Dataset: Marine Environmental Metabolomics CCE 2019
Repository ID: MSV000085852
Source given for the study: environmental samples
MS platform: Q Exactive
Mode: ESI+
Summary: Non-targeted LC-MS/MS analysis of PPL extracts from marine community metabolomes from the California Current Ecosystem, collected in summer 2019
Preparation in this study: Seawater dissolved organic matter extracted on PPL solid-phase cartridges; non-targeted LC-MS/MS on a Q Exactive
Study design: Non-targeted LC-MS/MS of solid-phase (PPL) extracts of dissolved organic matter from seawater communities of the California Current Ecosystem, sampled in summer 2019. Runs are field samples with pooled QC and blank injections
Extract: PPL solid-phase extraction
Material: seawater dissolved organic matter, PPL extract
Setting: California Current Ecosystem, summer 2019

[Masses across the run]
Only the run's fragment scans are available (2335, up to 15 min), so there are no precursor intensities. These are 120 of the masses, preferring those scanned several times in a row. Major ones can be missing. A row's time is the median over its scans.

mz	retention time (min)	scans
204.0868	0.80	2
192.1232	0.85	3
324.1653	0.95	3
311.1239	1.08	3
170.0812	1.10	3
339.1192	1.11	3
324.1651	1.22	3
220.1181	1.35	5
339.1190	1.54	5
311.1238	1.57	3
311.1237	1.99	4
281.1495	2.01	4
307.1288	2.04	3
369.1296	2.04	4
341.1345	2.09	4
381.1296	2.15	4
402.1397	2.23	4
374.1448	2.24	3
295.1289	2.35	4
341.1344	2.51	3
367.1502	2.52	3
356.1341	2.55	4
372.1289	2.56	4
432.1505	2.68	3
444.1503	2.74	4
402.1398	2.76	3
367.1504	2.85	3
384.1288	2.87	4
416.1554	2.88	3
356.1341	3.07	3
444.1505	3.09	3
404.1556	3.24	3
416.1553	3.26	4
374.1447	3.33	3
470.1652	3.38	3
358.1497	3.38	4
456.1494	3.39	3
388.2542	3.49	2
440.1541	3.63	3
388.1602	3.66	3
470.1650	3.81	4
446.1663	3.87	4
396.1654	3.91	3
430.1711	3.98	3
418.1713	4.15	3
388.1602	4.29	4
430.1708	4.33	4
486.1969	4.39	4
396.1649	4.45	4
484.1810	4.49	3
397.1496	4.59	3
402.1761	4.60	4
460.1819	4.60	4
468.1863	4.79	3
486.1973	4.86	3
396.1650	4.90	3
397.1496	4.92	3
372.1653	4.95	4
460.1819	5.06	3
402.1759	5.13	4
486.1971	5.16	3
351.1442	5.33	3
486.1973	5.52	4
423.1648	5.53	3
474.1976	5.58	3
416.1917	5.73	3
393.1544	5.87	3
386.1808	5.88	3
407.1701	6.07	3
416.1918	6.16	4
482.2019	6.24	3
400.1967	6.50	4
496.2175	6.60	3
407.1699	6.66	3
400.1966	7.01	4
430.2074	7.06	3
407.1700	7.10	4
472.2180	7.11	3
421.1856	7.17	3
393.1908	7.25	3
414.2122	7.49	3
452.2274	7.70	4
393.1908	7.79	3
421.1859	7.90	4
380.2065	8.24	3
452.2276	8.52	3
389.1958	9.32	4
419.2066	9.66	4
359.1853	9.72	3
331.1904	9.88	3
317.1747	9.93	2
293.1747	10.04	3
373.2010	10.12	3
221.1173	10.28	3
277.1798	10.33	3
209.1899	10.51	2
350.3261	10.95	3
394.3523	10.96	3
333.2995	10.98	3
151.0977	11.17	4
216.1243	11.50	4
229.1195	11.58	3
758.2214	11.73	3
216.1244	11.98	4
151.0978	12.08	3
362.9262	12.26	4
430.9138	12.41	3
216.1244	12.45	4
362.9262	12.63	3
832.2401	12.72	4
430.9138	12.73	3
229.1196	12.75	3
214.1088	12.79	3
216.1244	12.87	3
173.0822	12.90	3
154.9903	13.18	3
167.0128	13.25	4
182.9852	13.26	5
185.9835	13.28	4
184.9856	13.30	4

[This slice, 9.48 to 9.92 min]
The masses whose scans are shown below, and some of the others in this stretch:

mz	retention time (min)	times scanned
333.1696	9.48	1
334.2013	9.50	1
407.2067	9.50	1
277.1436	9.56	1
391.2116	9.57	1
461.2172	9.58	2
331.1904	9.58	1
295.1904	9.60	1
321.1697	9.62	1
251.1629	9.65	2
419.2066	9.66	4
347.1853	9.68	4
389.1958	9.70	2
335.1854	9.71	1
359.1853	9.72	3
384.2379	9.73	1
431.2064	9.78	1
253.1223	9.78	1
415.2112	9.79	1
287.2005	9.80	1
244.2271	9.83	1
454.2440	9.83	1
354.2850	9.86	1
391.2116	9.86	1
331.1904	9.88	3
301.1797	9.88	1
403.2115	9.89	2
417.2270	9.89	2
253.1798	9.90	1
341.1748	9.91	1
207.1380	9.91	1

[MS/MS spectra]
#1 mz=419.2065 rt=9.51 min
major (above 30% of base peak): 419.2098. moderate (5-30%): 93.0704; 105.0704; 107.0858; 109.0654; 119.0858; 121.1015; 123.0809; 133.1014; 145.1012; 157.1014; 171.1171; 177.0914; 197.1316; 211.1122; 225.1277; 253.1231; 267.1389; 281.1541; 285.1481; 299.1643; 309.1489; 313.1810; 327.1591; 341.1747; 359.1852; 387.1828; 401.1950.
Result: Ion formula C23H31O7+; adduct and structure open.
Peak formulas, by exact mass:
  419.2098 C23H31O7+ precursor
  341.1747 C21H25O4+ (loss of C2H6O3)
  327.1591 C20H23O4+ (loss of C3H8O3)
  313.1810 C20H25O3+ (loss of C3H6O4)
  309.1489 C20H21O3+
  299.1643 C19H23O3+ (loss of C4H8O4)
  281.1541 C19H21O2+ (loss of C4H10O5)
  267.1389 C18H19O2+ (loss of C5H12O5)
  253.1231 C17H17O2+ (loss of C6H14O5)
  225.1277 C16H17O+ (loss of C7H14O6)
  211.1122 C15H15O+
  177.0914 C11H13O2+
  171.1171 C13H15+
  157.1014 C12H13+
  145.1012 C11H13+
  133.1014 C10H13+
  123.0809 C8H11O+
  121.1015 C9H13+
  119.0858 C9H11+
  109.0654 C7H9O+
  107.0858 C8H11+
  105.0704 C8H9+
  93.0704 C7H9+

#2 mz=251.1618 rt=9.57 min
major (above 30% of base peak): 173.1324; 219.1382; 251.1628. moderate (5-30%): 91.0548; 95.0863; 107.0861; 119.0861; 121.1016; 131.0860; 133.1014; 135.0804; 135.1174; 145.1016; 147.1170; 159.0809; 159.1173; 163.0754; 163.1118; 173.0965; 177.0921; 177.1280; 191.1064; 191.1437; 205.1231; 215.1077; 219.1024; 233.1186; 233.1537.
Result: Ion C13H24NaO3+, likely [M+Na]+ of C13H24O3; structure open. This ion alone may not settle the call.
Peak formulas, by exact mass:
  251.1628 C13H24NaO3+ precursor
  191.1437 C13H19O+
  177.1280 C12H17O+
  173.1324 C13H17+
  163.1118 C11H15O+
  159.1173 C12H15+
  147.1170 C11H15+
  145.1016 C11H13+
  135.1174 C10H15+
  135.0804 C9H11O+
  133.1014 C10H13+
  131.0860 C10H11+
  121.1016 C9H13+
  119.0861 C9H11+
  107.0861 C8H11+
  95.0863 C7H11+ (loss of C6H13NaO3)
  91.0548 C7H7+

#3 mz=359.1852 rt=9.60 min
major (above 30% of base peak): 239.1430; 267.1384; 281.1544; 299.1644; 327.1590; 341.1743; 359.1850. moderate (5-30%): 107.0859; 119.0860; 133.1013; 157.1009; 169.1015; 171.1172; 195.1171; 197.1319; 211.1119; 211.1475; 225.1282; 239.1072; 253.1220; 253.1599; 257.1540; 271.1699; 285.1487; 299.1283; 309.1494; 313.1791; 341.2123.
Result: Ion formula C21H27O5+; adduct and structure open.
Peak formulas, by exact mass:
  359.1850 C21H27O5+ precursor
  309.1494 C20H21O3+
  299.1644 C19H23O3+ (loss of C2H4O2)
  299.1283 C18H19O4+ (loss of C3H8O)
  285.1487 C18H21O3+ (loss of C3H6O2)
  281.1544 C19H21O2+ (loss of C2H6O3)
  271.1699 C18H23O2+ (loss of C3H4O3)
  267.1384 C18H19O2+ (loss of C3H8O3)
  257.1540 C17H21O2+ (loss of C4H6O3)
  253.1599 C18H21O+ (loss of C3H6O4)
  239.1430 C17H19O+ (loss of C4H8O4)
  239.1072 C16H15O2+ (loss of C5H12O3)
  225.1282 C16H17O+ (loss of C5H10O4)
  211.1119 C15H15O+ (loss of C6H12O4)
  195.1171 C15H15+ (loss of C6H12O5)
  171.1172 C13H15+ (loss of C8H12O5)
  169.1015 C13H13+ (loss of C8H14O5)
  157.1009 C12H13+
  133.1013 C10H13+
  119.0860 C9H11+
  107.0859 C8H11+

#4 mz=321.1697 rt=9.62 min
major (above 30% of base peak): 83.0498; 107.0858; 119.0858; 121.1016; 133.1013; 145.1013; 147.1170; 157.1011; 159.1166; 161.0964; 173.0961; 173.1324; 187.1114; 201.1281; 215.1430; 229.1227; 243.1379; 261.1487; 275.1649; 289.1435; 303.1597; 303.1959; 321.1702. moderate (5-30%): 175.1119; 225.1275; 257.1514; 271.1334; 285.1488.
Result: Ion C18H25O5+, likely [M+H]+ of C18H24O5; structure open.
Peak formulas, by exact mass:
  321.1702 C18H25O5+ precursor
  303.1597 C18H23O4+ (loss of H2O)
  289.1435 C17H21O4+ (loss of CH4O)
  285.1488 C18H21O3+ (loss of 2 H2O)
  275.1649 C17H23O3+ (loss of CH2O2)
  271.1334 C17H19O3+
  261.1487 C16H21O3+ (loss of C2H4O2)
  243.1379 C16H19O2+ (loss of C2H6O3)
  229.1227 C15H17O2+ (loss of C3H8O3)
  225.1275 C16H17O+
  215.1430 C15H19O+ (loss of C3H6O4)
  201.1281 C14H17O+ (loss of C4H8O4)
  187.1114 C13H15O+ (loss of C5H10O4)
  175.1119 C12H15O+ (loss of C6H10O4)
  173.1324 C13H17+ (loss of C5H8O5)
  173.0961 C12H13O+ (loss of C6H12O4)
  161.0964 C11H13O+ (loss of C7H12O4)
  159.1166 C12H15+ (loss of C6H10O5)
  157.1011 C12H13+ (loss of C6H12O5)
  147.1170 C11H15+ (loss of C7H10O5)
  145.1013 C11H13+ (loss of C7H12O5)
  133.1013 C10H13+ (loss of C8H12O5)
  121.1016 C9H13+
  119.0858 C9H11+
  107.0858 C8H11+
  83.0498 C5H7O+

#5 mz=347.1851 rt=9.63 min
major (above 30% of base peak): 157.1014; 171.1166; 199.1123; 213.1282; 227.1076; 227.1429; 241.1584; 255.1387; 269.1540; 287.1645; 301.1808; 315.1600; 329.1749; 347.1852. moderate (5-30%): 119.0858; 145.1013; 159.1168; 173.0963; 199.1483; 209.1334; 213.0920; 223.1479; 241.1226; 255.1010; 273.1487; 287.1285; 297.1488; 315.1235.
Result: Ion formula C20H27O5+; adduct and structure open.
Peak formulas, by exact mass:
  347.1852 C20H27O5+ precursor
  329.1749 C20H25O4+ (loss of H2O)
  315.1600 C19H23O4+ (loss of CH4O)
  301.1808 C19H25O3+ (loss of CH2O2)
  297.1488 C19H21O3+
  287.1645 C18H23O3+ (loss of C2H4O2)
  287.1285 C17H19O4+ (loss of C3H8O)
  273.1487 C17H21O3+ (loss of C3H6O2)
  269.1540 C18H21O2+ (loss of C2H6O3)
  255.1387 C17H19O2+ (loss of C3H8O3)
  241.1226 C16H17O2+ (loss of C4H10O3)
  227.1429 C16H19O+ (loss of C4H8O4)
  227.1076 C15H15O2+ (loss of C5H12O3)
  223.1479 C17H19+ (loss of C3H8O5)
  213.1282 C15H17O+ (loss of C5H10O4)
  213.0920 C14H13O2+ (loss of C6H14O3)
  209.1334 C16H17+ (loss of C4H10O5)
  199.1483 C15H19+ (loss of C5H8O5)
  199.1123 C14H15O+ (loss of C6H12O4)
  173.0963 C12H13O+ (loss of C8H14O4)
  171.1166 C13H15+ (loss of C7H12O5)
  159.1168 C12H15+ (loss of C8H12O5)
  157.1014 C12H13+ (loss of C8H14O5)
  145.1013 C11H13+
  119.0858 C9H11+

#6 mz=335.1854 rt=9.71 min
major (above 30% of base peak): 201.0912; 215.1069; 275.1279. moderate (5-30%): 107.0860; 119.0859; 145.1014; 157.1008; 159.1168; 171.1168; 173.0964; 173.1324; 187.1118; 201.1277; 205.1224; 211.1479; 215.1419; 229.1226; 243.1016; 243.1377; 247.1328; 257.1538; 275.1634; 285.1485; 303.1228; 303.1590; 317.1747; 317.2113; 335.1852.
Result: Ion formula C19H27O5+; adduct and structure open.
Peak formulas, by exact mass:
  335.1852 C19H27O5+ precursor
  317.1747 C19H25O4+ (loss of H2O)
  303.1590 C18H23O4+ (loss of CH4O)
  285.1485 C18H21O3+
  275.1279 C16H19O4+ (loss of C3H8O)
  257.1538 C17H21O2+ (loss of C2H6O3)
  247.1328 C15H19O3+ (loss of C4H8O2)
  229.1226 C15H17O2+ (loss of C4H10O3)
  215.1069 C14H15O2+ (loss of C5H12O3)
  211.1479 C16H19+ (loss of C3H8O5)
  205.1224 C13H17O2+ (loss of C6H10O3)
  201.1277 C14H17O+ (loss of C5H10O4)
  201.0912 C13H13O2+ (loss of C6H14O3)
  187.1118 C13H15O+ (loss of C6H12O4)
  173.1324 C13H17+ (loss of C6H10O5)
  173.0964 C12H13O+ (loss of C7H14O4)
  171.1168 C13H15+ (loss of C6H12O5)
  159.1168 C12H15+ (loss of C7H12O5)
  157.1008 C12H13+ (loss of C7H14O5)
  145.1014 C11H13+ (loss of C8H14O5)
  119.0859 C9H11+
  107.0860 C8H11+

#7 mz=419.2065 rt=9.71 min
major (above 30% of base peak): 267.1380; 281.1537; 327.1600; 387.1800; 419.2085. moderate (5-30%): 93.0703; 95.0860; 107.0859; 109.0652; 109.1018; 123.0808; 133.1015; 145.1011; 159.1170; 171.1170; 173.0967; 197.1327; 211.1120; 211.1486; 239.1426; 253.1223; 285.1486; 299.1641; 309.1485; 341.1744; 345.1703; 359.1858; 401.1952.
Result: Ion formula C23H31O7+; adduct and structure open.
Peak formulas, by exact mass:
  419.2085 C23H31O7+ precursor
  359.1858 C21H27O5+ (loss of C2H4O2)
  345.1703 C20H25O5+ (loss of C3H6O2)
  327.1600 C20H23O4+ (loss of C3H8O3)
  309.1485 C20H21O3+
  285.1486 C18H21O3+ (loss of C5H10O4)
  281.1537 C19H21O2+ (loss of C4H10O5)
  267.1380 C18H19O2+ (loss of C5H12O5)
  253.1223 C17H17O2+ (loss of C6H14O5)
  211.1486 C16H19+
  211.1120 C15H15O+
  197.1327 C15H17+
  173.0967 C12H13O+
  171.1170 C13H15+
  159.1170 C12H15+
  145.1011 C11H13+
  133.1015 C10H13+
  123.0808 C8H11O+
  109.1018 C8H13+
  109.0652 C7H9O+
  107.0859 C8H11+
  95.0860 C7H11+
  93.0703 C7H9+

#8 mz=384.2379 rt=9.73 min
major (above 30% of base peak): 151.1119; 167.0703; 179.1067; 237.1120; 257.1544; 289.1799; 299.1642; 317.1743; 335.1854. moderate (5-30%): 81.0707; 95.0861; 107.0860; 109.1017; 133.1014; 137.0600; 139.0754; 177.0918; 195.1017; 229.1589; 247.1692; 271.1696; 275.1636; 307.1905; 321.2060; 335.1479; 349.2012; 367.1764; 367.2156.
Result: Ion C20H34NO6+, likely [M+NH4]+ of C20H30O6; structure open.
Peak formulas, by exact mass:
  349.2012 C20H29O5+ (loss of H2O + NH3)
  335.1854 C19H27O5+
  321.2060 C19H29O4+ (loss of CH5NO2)
  307.1905 C18H27O4+ (loss of C2H7NO2)
  299.1642 C19H23O3+
  289.1799 C18H25O3+
  271.1696 C18H23O2+
  257.1544 C17H21O2+
  247.1692 C16H23O2+ (loss of C4H11NO4)
  237.1120 C13H17O4+ (loss of C7H17NO2)
  195.1017 C11H15O3+ (loss of C9H19NO3)
  179.1067 C11H15O2+
  177.0918 C11H13O2+
  167.0703 C9H11O3+
  151.1119 C10H15O+
  139.0754 C8H11O2+
  137.0600 C8H9O2+
  133.1014 C10H13+
  109.1017 C8H13+
  107.0860 C8H11+
  95.0861 C7H11+
  81.0707 C6H9+

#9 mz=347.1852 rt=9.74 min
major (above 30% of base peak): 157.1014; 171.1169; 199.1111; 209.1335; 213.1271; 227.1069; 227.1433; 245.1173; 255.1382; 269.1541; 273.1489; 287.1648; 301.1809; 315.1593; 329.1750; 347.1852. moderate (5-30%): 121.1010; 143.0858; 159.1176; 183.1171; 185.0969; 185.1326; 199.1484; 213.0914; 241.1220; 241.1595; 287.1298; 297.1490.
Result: Ion formula C20H27O5+; adduct and structure open.
Peak formulas, by exact mass:
  347.1852 C20H27O5+ precursor
  329.1750 C20H25O4+ (loss of H2O)
  315.1593 C19H23O4+ (loss of CH4O)
  301.1809 C19H25O3+ (loss of CH2O2)
  297.1490 C19H21O3+
  287.1648 C18H23O3+ (loss of C2H4O2)
  273.1489 C17H21O3+ (loss of C3H6O2)
  269.1541 C18H21O2+ (loss of C2H6O3)
  255.1382 C17H19O2+ (loss of C3H8O3)
  245.1173 C15H17O3+ (loss of C5H10O2)
  241.1595 C17H21O+ (loss of C3H6O4)
  227.1433 C16H19O+ (loss of C4H8O4)
  227.1069 C15H15O2+ (loss of C5H12O3)
  213.1271 C15H17O+ (loss of C5H10O4)
  213.0914 C14H13O2+ (loss of C6H14O3)
  209.1335 C16H17+ (loss of C4H10O5)
  199.1484 C15H19+ (loss of C5H8O5)
  185.1326 C14H17+ (loss of C6H10O5)
  185.0969 C13H13O+ (loss of C7H14O4)
  183.1171 C14H15+ (loss of C6H12O5)
  171.1169 C13H15+ (loss of C7H12O5)
  159.1176 C12H15+ (loss of C8H12O5)
  157.1014 C12H13+ (loss of C8H14O5)
  143.0858 C11H11+
  121.1010 C9H13+

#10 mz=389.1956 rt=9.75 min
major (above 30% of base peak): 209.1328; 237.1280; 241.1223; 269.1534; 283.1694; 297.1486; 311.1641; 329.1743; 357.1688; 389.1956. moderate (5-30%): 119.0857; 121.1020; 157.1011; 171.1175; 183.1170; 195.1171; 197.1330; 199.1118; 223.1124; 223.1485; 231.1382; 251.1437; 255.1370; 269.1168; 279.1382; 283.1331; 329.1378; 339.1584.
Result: Ion formula C22H29O6+; adduct and structure open.
Peak formulas, by exact mass:
  389.1956 C22H29O6+ precursor
  297.1486 C19H21O3+ (loss of C3H8O3)
  283.1694 C19H23O2+ (loss of C3H6O4)
  283.1331 C18H19O3+ (loss of C4H10O3)
  279.1382 C19H19O2+
  251.1437 C18H19O+ (loss of C4H10O5)
  241.1223 C16H17O2+ (loss of C6H12O4)
  237.1280 C17H17O+ (loss of C5H12O5)
  231.1382 C15H19O2+ (loss of C7H10O4)
  223.1485 C17H19+ (loss of C5H10O6)
  223.1124 C16H15O+ (loss of C6H14O5)
  209.1328 C16H17+ (loss of C6H12O6)
  199.1118 C14H15O+ (loss of C8H14O5)
  197.1330 C15H17+ (loss of C7H12O6)
  195.1171 C15H15+ (loss of C7H14O6)
  183.1170 C14H15+
  171.1175 C13H15+
  157.1011 C12H13+
  121.1020 C9H13+
  119.0857 C9H11+

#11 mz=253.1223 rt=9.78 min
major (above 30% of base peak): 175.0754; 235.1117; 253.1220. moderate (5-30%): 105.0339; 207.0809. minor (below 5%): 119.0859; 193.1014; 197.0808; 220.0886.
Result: Ion formula C17H17O2+; adduct and structure open.
Peak formulas, by exact mass:
  253.1220 C17H17O2+ precursor
  235.1117 C17H15O+ (loss of H2O)
  207.0809 C15H11O+ (loss of C2H6O)
  175.0754 C11H11O2+ (loss of C6H6)
  105.0339 C7H5O+ (loss of C10H12O)

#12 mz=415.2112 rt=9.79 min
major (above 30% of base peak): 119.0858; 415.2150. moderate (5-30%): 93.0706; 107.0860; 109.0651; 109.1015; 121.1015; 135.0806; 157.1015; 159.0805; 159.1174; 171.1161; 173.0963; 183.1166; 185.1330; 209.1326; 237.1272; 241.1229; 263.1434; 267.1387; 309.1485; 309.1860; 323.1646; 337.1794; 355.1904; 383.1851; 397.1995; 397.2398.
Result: Ion formula C24H31O6+; adduct and structure open.
Peak formulas, by exact mass:
  415.2150 C24H31O6+ precursor
  355.1904 C22H27O4+ (loss of C2H4O2)
  323.1646 C21H23O3+ (loss of C3H8O3)
  309.1860 C21H25O2+ (loss of C3H6O4)
  309.1485 C20H21O3+ (loss of C4H10O3)
  267.1387 C18H19O2+ (loss of C6H12O4)
  263.1434 C19H19O+ (loss of C5H12O5)
  241.1229 C16H17O2+ (loss of C8H14O4)
  237.1272 C17H17O+ (loss of C7H14O5)
  209.1326 C16H17+
  185.1330 C14H17+
  183.1166 C14H15+
  173.0963 C12H13O+
  159.1174 C12H15+
  159.0805 C11H11O+
  157.1015 C12H13+
  135.0806 C9H11O+
  121.1015 C9H13+
  119.0858 C9H11+
  109.1015 C8H13+
  109.0651 C7H9O+
  107.0860 C8H11+
  93.0706 C7H9+

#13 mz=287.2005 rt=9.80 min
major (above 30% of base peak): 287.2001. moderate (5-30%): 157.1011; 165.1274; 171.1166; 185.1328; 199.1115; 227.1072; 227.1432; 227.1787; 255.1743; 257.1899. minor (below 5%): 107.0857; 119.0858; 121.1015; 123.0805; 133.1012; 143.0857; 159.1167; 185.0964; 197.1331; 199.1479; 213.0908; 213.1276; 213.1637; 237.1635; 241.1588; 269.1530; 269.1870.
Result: Ion formula C19H27O2+; adduct and structure open.
Peak formulas, by exact mass:
  287.2001 C19H27O2+ precursor
  257.1899 C18H25O+ (loss of CH2O)
  255.1743 C18H23O+ (loss of CH4O)
  241.1588 C17H21O+ (loss of C2H6O)
  227.1432 C16H19O+ (loss of C3H8O)
  213.1637 C16H21+ (loss of C3H6O2)
  213.1276 C15H17O+ (loss of C4H10O)
  199.1479 C15H19+ (loss of C4H8O2)
  199.1115 C14H15O+ (loss of C5H12O)
  197.1331 C15H17+ (loss of C4H10O2)
  185.1328 C14H17+ (loss of C5H10O2)
  185.0964 C13H13O+ (loss of C6H14O)
  171.1166 C13H15+ (loss of C6H12O2)
  165.1274 C11H17O+ (loss of C8H10O)
  159.1167 C12H15+ (loss of C7H12O2)
  157.1011 C12H13+ (loss of C7H14O2)
  143.0857 C11H11+ (loss of C8H16O2)
  133.1012 C10H13+ (loss of C9H14O2)
  123.0805 C8H11O+ (loss of C11H16O)
  121.1015 C9H13+ (loss of C10H14O2)
  119.0858 C9H11+ (loss of C10H16O2)
  107.0857 C8H11+ (loss of C11H16O2)

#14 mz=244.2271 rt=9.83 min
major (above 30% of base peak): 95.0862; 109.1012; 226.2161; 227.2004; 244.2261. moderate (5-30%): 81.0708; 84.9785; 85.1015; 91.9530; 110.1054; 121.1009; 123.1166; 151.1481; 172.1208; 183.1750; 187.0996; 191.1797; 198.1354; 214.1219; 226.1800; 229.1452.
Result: Ion formula C14H30NO2+; adduct and structure open.
Peak formulas, by exact mass:
  244.2261 C14H30NO2+ precursor
  227.2004 C14H27O2+ (loss of NH3)
  191.1797 C14H23+ (loss of 2 H2O + NH3)
  183.1750 C12H23O+ (loss of C2H7NO)
  151.1481 C11H19+
  123.1166 C9H15+
  121.1009 C9H13+
  109.1012 C8H13+
  95.0862 C7H11+
  85.1015 C6H13+ (loss of C8H17NO2)
  81.0708 C6H9+

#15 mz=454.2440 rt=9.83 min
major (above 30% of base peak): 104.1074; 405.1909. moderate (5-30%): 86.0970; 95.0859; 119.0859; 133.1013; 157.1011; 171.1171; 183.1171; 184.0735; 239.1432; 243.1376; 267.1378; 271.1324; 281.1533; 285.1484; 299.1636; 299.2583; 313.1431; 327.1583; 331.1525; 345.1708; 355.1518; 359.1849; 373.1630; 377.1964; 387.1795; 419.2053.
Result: Ion formula probably C23H36NO8+.
Peak formulas, by exact mass:
  405.1909 C22H29O7+
  377.1964 C21H29O6+ (loss of C2H7NO2)
  345.1708 C20H25O5+
  239.1432 C17H19O+
  183.1171 C14H15+
  171.1171 C13H15+
  157.1011 C12H13+
  133.1013 C10H13+
  119.0859 C9H11+
  95.0859 C7H11+

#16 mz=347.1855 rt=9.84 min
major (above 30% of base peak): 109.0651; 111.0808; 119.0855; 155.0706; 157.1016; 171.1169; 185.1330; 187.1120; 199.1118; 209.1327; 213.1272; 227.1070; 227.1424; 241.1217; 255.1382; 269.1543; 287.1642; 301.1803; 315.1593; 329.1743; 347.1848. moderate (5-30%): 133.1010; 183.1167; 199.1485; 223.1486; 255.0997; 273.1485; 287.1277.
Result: Ion formula C20H27O5+; adduct and structure open.
Peak formulas, by exact mass:
  347.1848 C20H27O5+ precursor
  315.1593 C19H23O4+ (loss of CH4O)
  301.1803 C19H25O3+ (loss of CH2O2)
  287.1642 C18H23O3+ (loss of C2H4O2)
  273.1485 C17H21O3+ (loss of C3H6O2)
  269.1543 C18H21O2+ (loss of C2H6O3)
  255.1382 C17H19O2+ (loss of C3H8O3)
  227.1070 C15H15O2+ (loss of C5H12O3)
  223.1486 C17H19+ (loss of C3H8O5)
  213.1272 C15H17O+ (loss of C5H10O4)
  209.1327 C16H17+ (loss of C4H10O5)
  199.1485 C15H19+ (loss of C5H8O5)
  199.1118 C14H15O+ (loss of C6H12O4)
  187.1120 C13H15O+ (loss of C7H12O4)
  185.1330 C14H17+ (loss of C6H10O5)
  183.1167 C14H15+ (loss of C6H12O5)
  171.1169 C13H15+ (loss of C7H12O5)
  157.1016 C12H13+ (loss of C8H14O5)
  155.0706 C8H11O3+ (loss of C12H16O2)
  133.1010 C10H13+
  119.0855 C9H11+
  111.0808 C7H11O+
  109.0651 C7H9O+

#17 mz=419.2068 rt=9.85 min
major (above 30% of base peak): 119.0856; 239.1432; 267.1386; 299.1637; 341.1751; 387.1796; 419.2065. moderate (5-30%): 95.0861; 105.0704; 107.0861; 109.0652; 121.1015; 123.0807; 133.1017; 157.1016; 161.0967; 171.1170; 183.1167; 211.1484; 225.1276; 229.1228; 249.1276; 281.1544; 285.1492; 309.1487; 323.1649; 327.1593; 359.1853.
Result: Ion formula C23H31O7+; adduct and structure open.
Peak formulas, by exact mass:
  419.2065 C23H31O7+ precursor
  359.1853 C21H27O5+ (loss of C2H4O2)
  341.1751 C21H25O4+ (loss of C2H6O3)
  327.1593 C20H23O4+ (loss of C3H8O3)
  323.1649 C21H23O3+
  309.1487 C20H21O3+
  285.1492 C18H21O3+ (loss of C5H10O4)
  281.1544 C19H21O2+ (loss of C4H10O5)
  267.1386 C18H19O2+ (loss of C5H12O5)
  239.1432 C17H19O+ (loss of C6H12O6)
  229.1228 C15H17O2+ (loss of C8H14O5)
  225.1276 C16H17O+ (loss of C7H14O6)
  211.1484 C16H19+
  183.1167 C14H15+
  171.1170 C13H15+
  161.0967 C11H13O+
  157.1016 C12H13+
  133.1017 C10H13+
  123.0807 C8H11O+
  121.1015 C9H13+
  119.0856 C9H11+
  109.0652 C7H9O+
  107.0861 C8H11+
  105.0704 C8H9+
  95.0861 C7H11+

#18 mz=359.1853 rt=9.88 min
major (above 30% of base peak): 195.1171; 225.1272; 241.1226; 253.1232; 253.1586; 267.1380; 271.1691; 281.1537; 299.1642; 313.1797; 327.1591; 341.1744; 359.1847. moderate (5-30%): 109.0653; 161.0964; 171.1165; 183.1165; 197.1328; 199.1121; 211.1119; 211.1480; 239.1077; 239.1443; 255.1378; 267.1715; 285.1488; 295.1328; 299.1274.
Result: Ion formula C21H27O5+; adduct and structure open.
Peak formulas, by exact mass:
  359.1847 C21H27O5+ precursor
  327.1591 C20H23O4+ (loss of CH4O)
  299.1642 C19H23O3+ (loss of C2H4O2)
  285.1488 C18H21O3+ (loss of C3H6O2)
  281.1537 C19H21O2+ (loss of C2H6O3)
  267.1380 C18H19O2+ (loss of C3H8O3)
  255.1378 C17H19O2+ (loss of C4H8O3)
  253.1586 C18H21O+ (loss of C3H6O4)
  253.1232 C17H17O2+ (loss of C4H10O3)
  241.1226 C16H17O2+ (loss of C5H10O3)
  239.1443 C17H19O+ (loss of C4H8O4)
  239.1077 C16H15O2+ (loss of C5H12O3)
  225.1272 C16H17O+ (loss of C5H10O4)
  211.1480 C16H19+ (loss of C5H8O5)
  211.1119 C15H15O+ (loss of C6H12O4)
  199.1121 C14H15O+ (loss of C7H12O4)
  197.1328 C15H17+ (loss of C6H10O5)
  195.1171 C15H15+ (loss of C6H12O5)
  183.1165 C14H15+ (loss of C7H12O5)
  171.1165 C13H15+ (loss of C8H12O5)
  161.0964 C11H13O+ (loss of C10H14O4)
  109.0653 C7H9O+

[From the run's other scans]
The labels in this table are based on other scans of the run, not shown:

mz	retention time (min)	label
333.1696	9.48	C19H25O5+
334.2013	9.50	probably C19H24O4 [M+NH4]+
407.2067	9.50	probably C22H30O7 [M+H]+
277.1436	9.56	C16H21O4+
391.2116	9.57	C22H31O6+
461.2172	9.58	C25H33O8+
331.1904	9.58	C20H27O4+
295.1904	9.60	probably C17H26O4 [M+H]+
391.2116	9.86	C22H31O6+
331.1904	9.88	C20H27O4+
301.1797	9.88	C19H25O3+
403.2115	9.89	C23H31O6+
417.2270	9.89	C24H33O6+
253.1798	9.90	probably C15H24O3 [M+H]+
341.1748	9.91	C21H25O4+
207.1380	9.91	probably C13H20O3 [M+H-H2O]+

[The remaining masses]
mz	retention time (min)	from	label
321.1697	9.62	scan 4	probably C18H24O5 [M+H]+
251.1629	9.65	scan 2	probably C13H24O3 [M+Na]+
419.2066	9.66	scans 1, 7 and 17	C23H31O7+
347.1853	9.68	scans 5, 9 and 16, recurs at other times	C20H27O5+ (perhaps background, or a peak's tail)
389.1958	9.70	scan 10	C22H29O6+
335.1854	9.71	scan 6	C19H27O5+
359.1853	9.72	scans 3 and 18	C21H27O5+
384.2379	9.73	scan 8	probably C20H30O6 [M+NH4]+
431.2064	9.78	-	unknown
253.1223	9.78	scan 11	C17H17O2+
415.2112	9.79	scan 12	C24H31O6+
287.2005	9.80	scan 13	C19H27O2+
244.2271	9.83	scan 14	C14H30NO2+
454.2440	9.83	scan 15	tentatively C23H36NO8+
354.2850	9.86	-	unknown